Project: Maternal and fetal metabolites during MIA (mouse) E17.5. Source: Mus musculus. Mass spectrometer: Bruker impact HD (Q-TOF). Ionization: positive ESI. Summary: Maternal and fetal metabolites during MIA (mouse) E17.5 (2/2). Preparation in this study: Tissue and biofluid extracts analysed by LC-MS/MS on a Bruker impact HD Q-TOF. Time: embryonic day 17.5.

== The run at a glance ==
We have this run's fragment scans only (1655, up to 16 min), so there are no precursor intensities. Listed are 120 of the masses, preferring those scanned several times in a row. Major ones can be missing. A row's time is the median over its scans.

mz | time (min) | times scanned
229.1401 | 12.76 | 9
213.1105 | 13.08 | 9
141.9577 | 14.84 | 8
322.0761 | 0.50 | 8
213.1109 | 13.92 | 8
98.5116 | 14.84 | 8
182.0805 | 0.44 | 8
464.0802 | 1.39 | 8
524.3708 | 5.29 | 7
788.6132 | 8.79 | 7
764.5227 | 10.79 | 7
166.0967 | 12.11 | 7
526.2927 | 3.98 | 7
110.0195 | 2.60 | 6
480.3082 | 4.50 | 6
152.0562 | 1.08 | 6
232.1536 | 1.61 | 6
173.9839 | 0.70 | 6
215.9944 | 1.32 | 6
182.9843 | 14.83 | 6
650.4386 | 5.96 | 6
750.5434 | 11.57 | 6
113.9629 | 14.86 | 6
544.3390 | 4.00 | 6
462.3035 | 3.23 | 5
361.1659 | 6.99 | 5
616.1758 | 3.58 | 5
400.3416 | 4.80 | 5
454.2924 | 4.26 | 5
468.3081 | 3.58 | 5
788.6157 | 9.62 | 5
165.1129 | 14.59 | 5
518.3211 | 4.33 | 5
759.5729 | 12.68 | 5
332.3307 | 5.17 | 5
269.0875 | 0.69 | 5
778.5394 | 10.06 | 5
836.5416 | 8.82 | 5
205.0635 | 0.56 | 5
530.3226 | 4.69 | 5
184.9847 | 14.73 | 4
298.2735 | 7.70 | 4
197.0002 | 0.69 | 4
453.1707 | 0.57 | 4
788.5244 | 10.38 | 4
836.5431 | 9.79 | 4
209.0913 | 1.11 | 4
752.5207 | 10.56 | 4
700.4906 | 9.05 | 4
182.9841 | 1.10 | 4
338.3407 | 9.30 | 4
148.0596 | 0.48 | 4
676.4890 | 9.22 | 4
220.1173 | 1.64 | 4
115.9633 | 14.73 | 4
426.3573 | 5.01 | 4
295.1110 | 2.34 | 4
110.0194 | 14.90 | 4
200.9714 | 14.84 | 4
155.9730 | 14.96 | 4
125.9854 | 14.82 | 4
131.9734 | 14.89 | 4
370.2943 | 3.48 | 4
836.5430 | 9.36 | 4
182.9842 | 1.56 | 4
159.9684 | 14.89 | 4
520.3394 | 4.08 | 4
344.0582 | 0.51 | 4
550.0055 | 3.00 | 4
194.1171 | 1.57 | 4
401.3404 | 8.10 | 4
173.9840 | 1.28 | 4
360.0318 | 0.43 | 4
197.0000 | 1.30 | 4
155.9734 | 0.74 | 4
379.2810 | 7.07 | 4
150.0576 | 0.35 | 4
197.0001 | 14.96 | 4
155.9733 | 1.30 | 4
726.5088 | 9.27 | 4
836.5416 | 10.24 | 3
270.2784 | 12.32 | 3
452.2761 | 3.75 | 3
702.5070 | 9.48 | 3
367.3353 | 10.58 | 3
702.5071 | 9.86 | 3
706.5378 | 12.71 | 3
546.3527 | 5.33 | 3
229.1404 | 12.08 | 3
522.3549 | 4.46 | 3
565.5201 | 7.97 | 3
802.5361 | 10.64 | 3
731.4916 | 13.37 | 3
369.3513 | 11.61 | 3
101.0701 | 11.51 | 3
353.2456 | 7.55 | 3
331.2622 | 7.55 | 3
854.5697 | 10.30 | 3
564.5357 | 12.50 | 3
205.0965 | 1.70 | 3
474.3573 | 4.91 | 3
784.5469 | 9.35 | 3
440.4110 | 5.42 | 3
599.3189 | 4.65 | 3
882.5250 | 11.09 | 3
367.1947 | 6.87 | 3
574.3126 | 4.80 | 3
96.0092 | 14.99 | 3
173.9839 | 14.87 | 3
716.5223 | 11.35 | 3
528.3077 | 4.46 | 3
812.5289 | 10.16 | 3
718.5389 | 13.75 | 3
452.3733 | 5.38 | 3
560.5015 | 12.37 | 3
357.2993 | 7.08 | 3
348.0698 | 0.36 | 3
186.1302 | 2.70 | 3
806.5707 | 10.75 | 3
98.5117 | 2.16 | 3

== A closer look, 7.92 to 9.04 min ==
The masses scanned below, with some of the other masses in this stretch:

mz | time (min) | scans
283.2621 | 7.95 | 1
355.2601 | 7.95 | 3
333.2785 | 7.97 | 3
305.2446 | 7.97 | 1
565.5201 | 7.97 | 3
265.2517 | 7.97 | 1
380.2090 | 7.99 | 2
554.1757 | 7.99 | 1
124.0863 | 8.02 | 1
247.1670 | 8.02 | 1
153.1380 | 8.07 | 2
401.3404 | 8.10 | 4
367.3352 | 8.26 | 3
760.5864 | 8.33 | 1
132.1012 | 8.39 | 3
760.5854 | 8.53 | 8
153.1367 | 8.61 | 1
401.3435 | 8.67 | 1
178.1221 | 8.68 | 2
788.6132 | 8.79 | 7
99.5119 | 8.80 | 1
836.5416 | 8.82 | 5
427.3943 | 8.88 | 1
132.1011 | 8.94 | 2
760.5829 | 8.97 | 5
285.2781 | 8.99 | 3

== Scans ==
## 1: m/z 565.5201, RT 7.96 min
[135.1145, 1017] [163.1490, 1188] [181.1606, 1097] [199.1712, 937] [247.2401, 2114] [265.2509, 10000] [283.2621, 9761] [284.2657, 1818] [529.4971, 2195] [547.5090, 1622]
Peaks explained: 283.2621 C18H35O2+, 265.2509 C18H33O+. The ion is C36H69O4+.

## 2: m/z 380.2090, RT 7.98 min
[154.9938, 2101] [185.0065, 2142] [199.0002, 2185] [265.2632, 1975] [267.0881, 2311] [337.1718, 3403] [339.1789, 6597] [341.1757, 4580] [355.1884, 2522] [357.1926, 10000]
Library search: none. No confident formula.

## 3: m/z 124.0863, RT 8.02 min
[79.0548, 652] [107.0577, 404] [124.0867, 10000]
Best ion formula, uncertain: C6H10N3+. A better scan would help confirm this.

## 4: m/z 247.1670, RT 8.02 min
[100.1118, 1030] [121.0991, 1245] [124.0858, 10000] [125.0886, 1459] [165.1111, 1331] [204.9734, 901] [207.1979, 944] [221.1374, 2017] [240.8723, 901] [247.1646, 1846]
The ion at 124.0858 would be the monomer if this is a proton-bound dimer. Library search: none. No confident formula. Fragments with one fitting formula: 124.0858 C6H10N3+, 100.1118 C6H14N+.

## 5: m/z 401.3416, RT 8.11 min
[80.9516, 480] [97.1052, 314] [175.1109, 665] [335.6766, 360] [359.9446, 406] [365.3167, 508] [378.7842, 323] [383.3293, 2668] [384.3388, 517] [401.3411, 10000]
Fragments: 383.3293 C27H43O+, 175.1109 C12H15O+. The ion is C27H45O2+. Likely class: Steroids and steroid derivatives.
Chance of each structure for C27H44O2 [M+H]+: alfacalcidol, C=C1C(=CC=C2CCCC3(C)C2CCC3C(C)CCCC(C)C)CC(O)CC1O: 0.25; cholesta-5,7-dien-3beta,25-diol, CC(CCCC(C)(C)O)C1CCC2C3=CC=C4CC(O)CCC4(C)C3CCC21C: 0.10; cholesta-5,7-dien-3beta,4beta-diol, CC(C)CCCC(C)C1CCC2C3=CC=C4C(O)C(O)CCC4(C)C3CCC21C: 0.08; Calcidiol, C=C1CCC(O)CC1=CC=C1CCCC2(C)C1CCC2C(C)CCCC(C)(C)O: 0.04; Cholesta-5,7-diene-1,3-diol, CC(C)CCCC(C)C1CCC2C3=CC=C4CC(O)CC(O)C4(C)C3CCC21C: 0.03; something else: 0.50

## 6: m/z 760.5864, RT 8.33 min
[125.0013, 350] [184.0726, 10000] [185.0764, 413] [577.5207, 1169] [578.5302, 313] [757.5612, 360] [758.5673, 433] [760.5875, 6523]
PC 34:1, C42H82NO8P, [M+H]+; phosphatidylcholine by its class-specific fragments. Sum composition; the individual chains are not resolved.

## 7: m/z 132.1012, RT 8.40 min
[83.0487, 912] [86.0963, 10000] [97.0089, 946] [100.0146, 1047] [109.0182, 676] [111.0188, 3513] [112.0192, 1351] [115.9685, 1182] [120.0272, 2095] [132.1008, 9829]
Ion C6H14NO2+, likely [M+H]+ of C6H13NO2; structure open.
Chance of each structure for C6H13NO2 [M+H]+: Leucine, CC(C)CC(N)C(=O)O: 0.31; Isoleucine, CCC(C)C(N)C(=O)O: 0.08; something else: 0.61

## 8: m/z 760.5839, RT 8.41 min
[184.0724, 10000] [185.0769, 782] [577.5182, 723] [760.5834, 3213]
Peaks explained: 577.5182 C37H69O4+, 184.0724 C5H15NO4P+. phosphatidylcholine; PC 34:1; C42H82NO8P; [M+H]+.

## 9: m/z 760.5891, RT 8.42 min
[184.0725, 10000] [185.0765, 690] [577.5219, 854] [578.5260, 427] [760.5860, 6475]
Ion C42H83NO8P+, likely [M+H]+ of C42H82NO8P; structure open.

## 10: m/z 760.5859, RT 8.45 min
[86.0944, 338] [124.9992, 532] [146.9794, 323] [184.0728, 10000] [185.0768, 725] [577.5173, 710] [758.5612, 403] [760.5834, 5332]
Fragment formulas: 577.5173 C37H69O4+, 184.0728 C5H15NO4P+, 124.9992 C2H6O4P+. Ion C42H83NO8P+, likely [M+H]+ of C42H82NO8P; structure open. Likely class: Glycerophospholipids.

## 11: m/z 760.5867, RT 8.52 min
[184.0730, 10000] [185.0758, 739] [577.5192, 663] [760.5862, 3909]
PC 34:1, C42H82NO8P, [M+H]+; phosphatidylcholine by its class-specific fragments.

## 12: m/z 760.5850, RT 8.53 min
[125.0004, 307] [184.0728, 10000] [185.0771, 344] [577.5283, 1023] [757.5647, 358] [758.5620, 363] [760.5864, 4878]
Lipid: PC 34:1 (C42H82NO8P, [M+H]+).

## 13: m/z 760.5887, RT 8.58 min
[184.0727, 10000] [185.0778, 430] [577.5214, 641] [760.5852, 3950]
Ion C42H83NO8P+, likely [M+H]+ of C42H82NO8P; structure open. Likely class: Glycerophospholipids.

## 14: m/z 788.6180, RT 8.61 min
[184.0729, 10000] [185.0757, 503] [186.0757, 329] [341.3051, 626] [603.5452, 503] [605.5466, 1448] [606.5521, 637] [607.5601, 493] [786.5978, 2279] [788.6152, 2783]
Assigned product ions: 605.5466 C39H73O4+, 341.3051 C21H41O3+, 184.0729 C5H15NO4P+. Level 3: PC 36:1 | C44H86NO8P | [M+H]+.

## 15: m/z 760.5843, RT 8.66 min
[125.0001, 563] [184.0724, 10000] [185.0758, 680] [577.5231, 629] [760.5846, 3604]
Fragments: 184.0724 C5H15NO4P+, 125.0001 C2H6O4P+. Lipid: PC 34:1 (C42H82NO8P, [M+H]+).

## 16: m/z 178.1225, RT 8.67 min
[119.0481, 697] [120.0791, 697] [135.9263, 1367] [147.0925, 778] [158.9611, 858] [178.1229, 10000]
Best ion formula, uncertain: C11H16NO+.

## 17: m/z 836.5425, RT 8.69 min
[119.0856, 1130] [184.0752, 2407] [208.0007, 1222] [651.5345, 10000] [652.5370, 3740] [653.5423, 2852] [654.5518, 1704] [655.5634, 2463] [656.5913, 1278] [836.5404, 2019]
Fragments: 655.5634 C43H75O4+, 651.5345 C43H71O4+, 208.0007 C5H7NO6P+, 119.0856 C9H11+. [M+H]+ of PS 40:6, C46H78NO10P (rule-based lipid annotation).

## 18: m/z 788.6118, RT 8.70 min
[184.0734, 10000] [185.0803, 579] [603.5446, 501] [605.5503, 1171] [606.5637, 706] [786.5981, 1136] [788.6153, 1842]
Fragments: 603.5446 C36H76O4P+, 185.0803 C9H13O4+, 184.0734 C5H15NO4P+. phosphatidylcholine; PC 36:1; C44H86NO8P; [M+H]+.

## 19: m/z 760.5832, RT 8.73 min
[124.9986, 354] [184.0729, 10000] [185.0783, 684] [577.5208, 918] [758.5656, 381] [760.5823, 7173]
[M+H]+ of PC 34:1, C42H82NO8P (rule-based lipid annotation).

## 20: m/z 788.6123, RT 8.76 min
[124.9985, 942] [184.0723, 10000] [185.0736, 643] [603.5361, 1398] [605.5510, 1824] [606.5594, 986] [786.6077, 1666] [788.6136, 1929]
Fragments are those of a phosphatidylcholine. Mass fits PC 36:1, C44H86NO8P, as [M+H]+. Sum composition; the individual chains are not resolved.

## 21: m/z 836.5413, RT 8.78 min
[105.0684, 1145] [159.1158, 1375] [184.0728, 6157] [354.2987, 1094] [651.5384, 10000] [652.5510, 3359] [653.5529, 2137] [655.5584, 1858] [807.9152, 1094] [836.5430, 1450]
Assigned ions: 652.5510 C39H74NO6+, 354.2987 C21H40NO3+, 184.0728 C5H15NO4P+, 159.1158 C12H15+. The ion is C46H79NO10P+.

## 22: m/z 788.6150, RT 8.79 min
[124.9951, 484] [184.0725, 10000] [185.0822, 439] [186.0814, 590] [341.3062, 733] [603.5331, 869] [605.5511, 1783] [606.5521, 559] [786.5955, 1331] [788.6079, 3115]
Peaks explained: 603.5331 C39H71O4+, 184.0725 C5H15NO4P+. PC 36:1, C44H86NO8P, [M+H]+; phosphatidylcholine by its class-specific fragments.

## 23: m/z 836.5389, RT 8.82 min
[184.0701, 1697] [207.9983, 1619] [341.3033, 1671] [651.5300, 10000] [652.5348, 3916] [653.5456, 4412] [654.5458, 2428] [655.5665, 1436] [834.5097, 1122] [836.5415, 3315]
Assigned ions: 654.5458 C42H72NO4+, 653.5456 C43H73O4+. Fragments are those of a phosphatidylserine. Mass fits PS 40:6, C46H78NO10P, as [M+H]+.

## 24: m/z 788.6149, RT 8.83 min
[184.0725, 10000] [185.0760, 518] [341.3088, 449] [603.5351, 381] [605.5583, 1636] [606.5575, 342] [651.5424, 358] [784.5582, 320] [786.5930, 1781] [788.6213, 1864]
Assigned ions: 605.5583 C36H78O4P+, 184.0725 C5H15NO4P+. phosphatidylcholine; PC 36:1; C44H86NO8P; [M+H]+.

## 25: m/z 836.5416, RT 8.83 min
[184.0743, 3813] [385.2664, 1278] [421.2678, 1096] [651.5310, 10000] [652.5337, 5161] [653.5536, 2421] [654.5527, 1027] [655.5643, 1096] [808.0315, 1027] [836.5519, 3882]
Level 3: PS 40:6 | C46H78NO10P | [M+H]+.

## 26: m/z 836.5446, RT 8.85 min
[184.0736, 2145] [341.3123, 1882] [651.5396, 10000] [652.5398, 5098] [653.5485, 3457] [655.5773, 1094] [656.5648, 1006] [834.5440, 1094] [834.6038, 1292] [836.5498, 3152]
Fragments: 653.5485 C43H73O4+, 652.5398 C39H75NO4P+. Best ion formula, uncertain: C46H79NO10P+.

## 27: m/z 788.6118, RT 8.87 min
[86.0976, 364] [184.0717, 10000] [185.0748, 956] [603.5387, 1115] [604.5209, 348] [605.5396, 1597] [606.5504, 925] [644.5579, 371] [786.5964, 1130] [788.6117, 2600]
The ion is C44H87NO8P+.

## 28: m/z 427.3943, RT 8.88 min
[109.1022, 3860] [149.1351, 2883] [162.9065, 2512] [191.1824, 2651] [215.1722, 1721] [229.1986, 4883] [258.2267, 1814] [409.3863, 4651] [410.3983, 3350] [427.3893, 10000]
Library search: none. No confident formula.

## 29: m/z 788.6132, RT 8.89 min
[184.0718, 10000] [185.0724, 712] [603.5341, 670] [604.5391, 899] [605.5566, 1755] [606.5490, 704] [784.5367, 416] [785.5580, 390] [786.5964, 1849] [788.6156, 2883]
Fragments: 604.5391 C35H75NO4P+, 184.0718 C5H15NO4P+. Ion C44H87NO8P+, likely [M+H]+ of C44H86NO8P; structure open.

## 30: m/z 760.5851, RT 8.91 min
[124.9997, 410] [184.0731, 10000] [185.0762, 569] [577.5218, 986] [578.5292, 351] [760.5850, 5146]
Fragments: 184.0731 C5H15NO4P+, 124.9997 C2H6O4P+. Fragments are those of a phosphatidylcholine. Mass fits PC 34:1, C42H82NO8P, as [M+H]+.

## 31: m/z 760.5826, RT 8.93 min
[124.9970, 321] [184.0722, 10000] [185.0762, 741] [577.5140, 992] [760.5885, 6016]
Lipid: PC 34:1 (C42H82NO8P, [M+H]+). Only the total of carbons and double bonds is known.

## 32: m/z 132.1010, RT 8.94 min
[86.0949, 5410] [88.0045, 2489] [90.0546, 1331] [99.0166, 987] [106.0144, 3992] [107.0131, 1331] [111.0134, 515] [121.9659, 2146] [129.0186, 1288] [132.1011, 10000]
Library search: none. No confident formula. Losses from the precursor: C3H6 to 90.0546, CH2O2 to 86.0949. Fragments with one fitting formula: 90.0546 C3H8NO2+.

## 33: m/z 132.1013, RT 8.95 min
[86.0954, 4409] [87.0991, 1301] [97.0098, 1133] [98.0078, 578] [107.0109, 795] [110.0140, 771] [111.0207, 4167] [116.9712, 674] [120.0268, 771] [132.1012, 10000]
Ion C6H14NO2+, likely [M+H]+ of C6H13NO2; structure open.

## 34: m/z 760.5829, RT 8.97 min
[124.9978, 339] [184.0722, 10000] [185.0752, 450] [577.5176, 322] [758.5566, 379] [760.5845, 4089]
PC 34:1, C42H82NO8P, [M+H]+; phosphatidylcholine by its class-specific fragments.

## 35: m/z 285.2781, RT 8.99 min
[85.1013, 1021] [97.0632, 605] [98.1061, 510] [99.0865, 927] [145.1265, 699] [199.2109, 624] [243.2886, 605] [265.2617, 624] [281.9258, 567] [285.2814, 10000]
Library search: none. No confident formula. Fragments with one fitting formula: 85.1013 C6H13+.

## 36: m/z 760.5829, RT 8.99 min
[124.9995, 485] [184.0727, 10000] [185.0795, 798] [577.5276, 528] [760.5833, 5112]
Fragments: 577.5276 C34H74O4P+, 185.0795 C9H13O4+, 184.0727 C5H15NO4P+, 124.9995 C2H6O4P+. PC 34:1, C42H82NO8P, [M+H]+; phosphatidylcholine by its class-specific fragments.

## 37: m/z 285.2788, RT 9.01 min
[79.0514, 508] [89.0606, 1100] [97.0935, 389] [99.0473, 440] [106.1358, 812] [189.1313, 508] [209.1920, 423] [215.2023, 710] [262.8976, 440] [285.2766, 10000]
The ion is C18H37O2+. A better scan would help confirm this.

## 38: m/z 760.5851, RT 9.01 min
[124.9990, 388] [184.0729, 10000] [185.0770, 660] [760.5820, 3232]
phosphatidylcholine; PC 34:1; C42H82NO8P; [M+H]+.

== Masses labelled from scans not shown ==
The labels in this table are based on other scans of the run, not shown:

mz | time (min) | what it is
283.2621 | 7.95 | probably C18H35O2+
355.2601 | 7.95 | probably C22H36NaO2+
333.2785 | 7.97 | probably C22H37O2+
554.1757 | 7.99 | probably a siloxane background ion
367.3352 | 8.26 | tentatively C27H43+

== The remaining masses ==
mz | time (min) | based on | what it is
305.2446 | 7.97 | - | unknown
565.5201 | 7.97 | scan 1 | C36H69O4+
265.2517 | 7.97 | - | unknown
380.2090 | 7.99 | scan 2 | unknown
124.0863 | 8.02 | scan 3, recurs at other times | tentatively C6H10N3+ (perhaps background, or a peak's tail)
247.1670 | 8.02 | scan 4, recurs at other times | unknown (perhaps background, or a peak's tail)
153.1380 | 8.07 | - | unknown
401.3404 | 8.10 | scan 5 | C27H45O2+
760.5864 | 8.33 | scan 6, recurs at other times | PC 34:1, C42H82NO8P [M+H]+ (perhaps background, or a peak's tail)
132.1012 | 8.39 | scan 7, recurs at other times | probably C6H13NO2 [M+H]+ (perhaps background, or a peak's tail)
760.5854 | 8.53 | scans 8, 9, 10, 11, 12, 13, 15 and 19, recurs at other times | PC 34:1, C42H82NO8P [M+H]+ (perhaps background, or a peak's tail)
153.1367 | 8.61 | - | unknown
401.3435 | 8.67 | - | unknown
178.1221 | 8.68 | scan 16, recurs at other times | tentatively C11H16NO+ (perhaps background, or a peak's tail)
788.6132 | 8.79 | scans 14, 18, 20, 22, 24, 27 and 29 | PC 36:1, C44H86NO8P [M+H]+
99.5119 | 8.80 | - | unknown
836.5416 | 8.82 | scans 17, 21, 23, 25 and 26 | PS 40:6, C46H78NO10P [M+H]+
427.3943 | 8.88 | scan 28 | unknown
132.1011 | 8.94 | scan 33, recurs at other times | probably C6H13NO2 [M+H]+ (perhaps background, or a peak's tail)
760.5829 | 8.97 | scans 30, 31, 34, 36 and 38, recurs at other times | PC 34:1, C42H82NO8P [M+H]+ (perhaps background, or a peak's tail)
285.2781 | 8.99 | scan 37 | probably C18H37O2+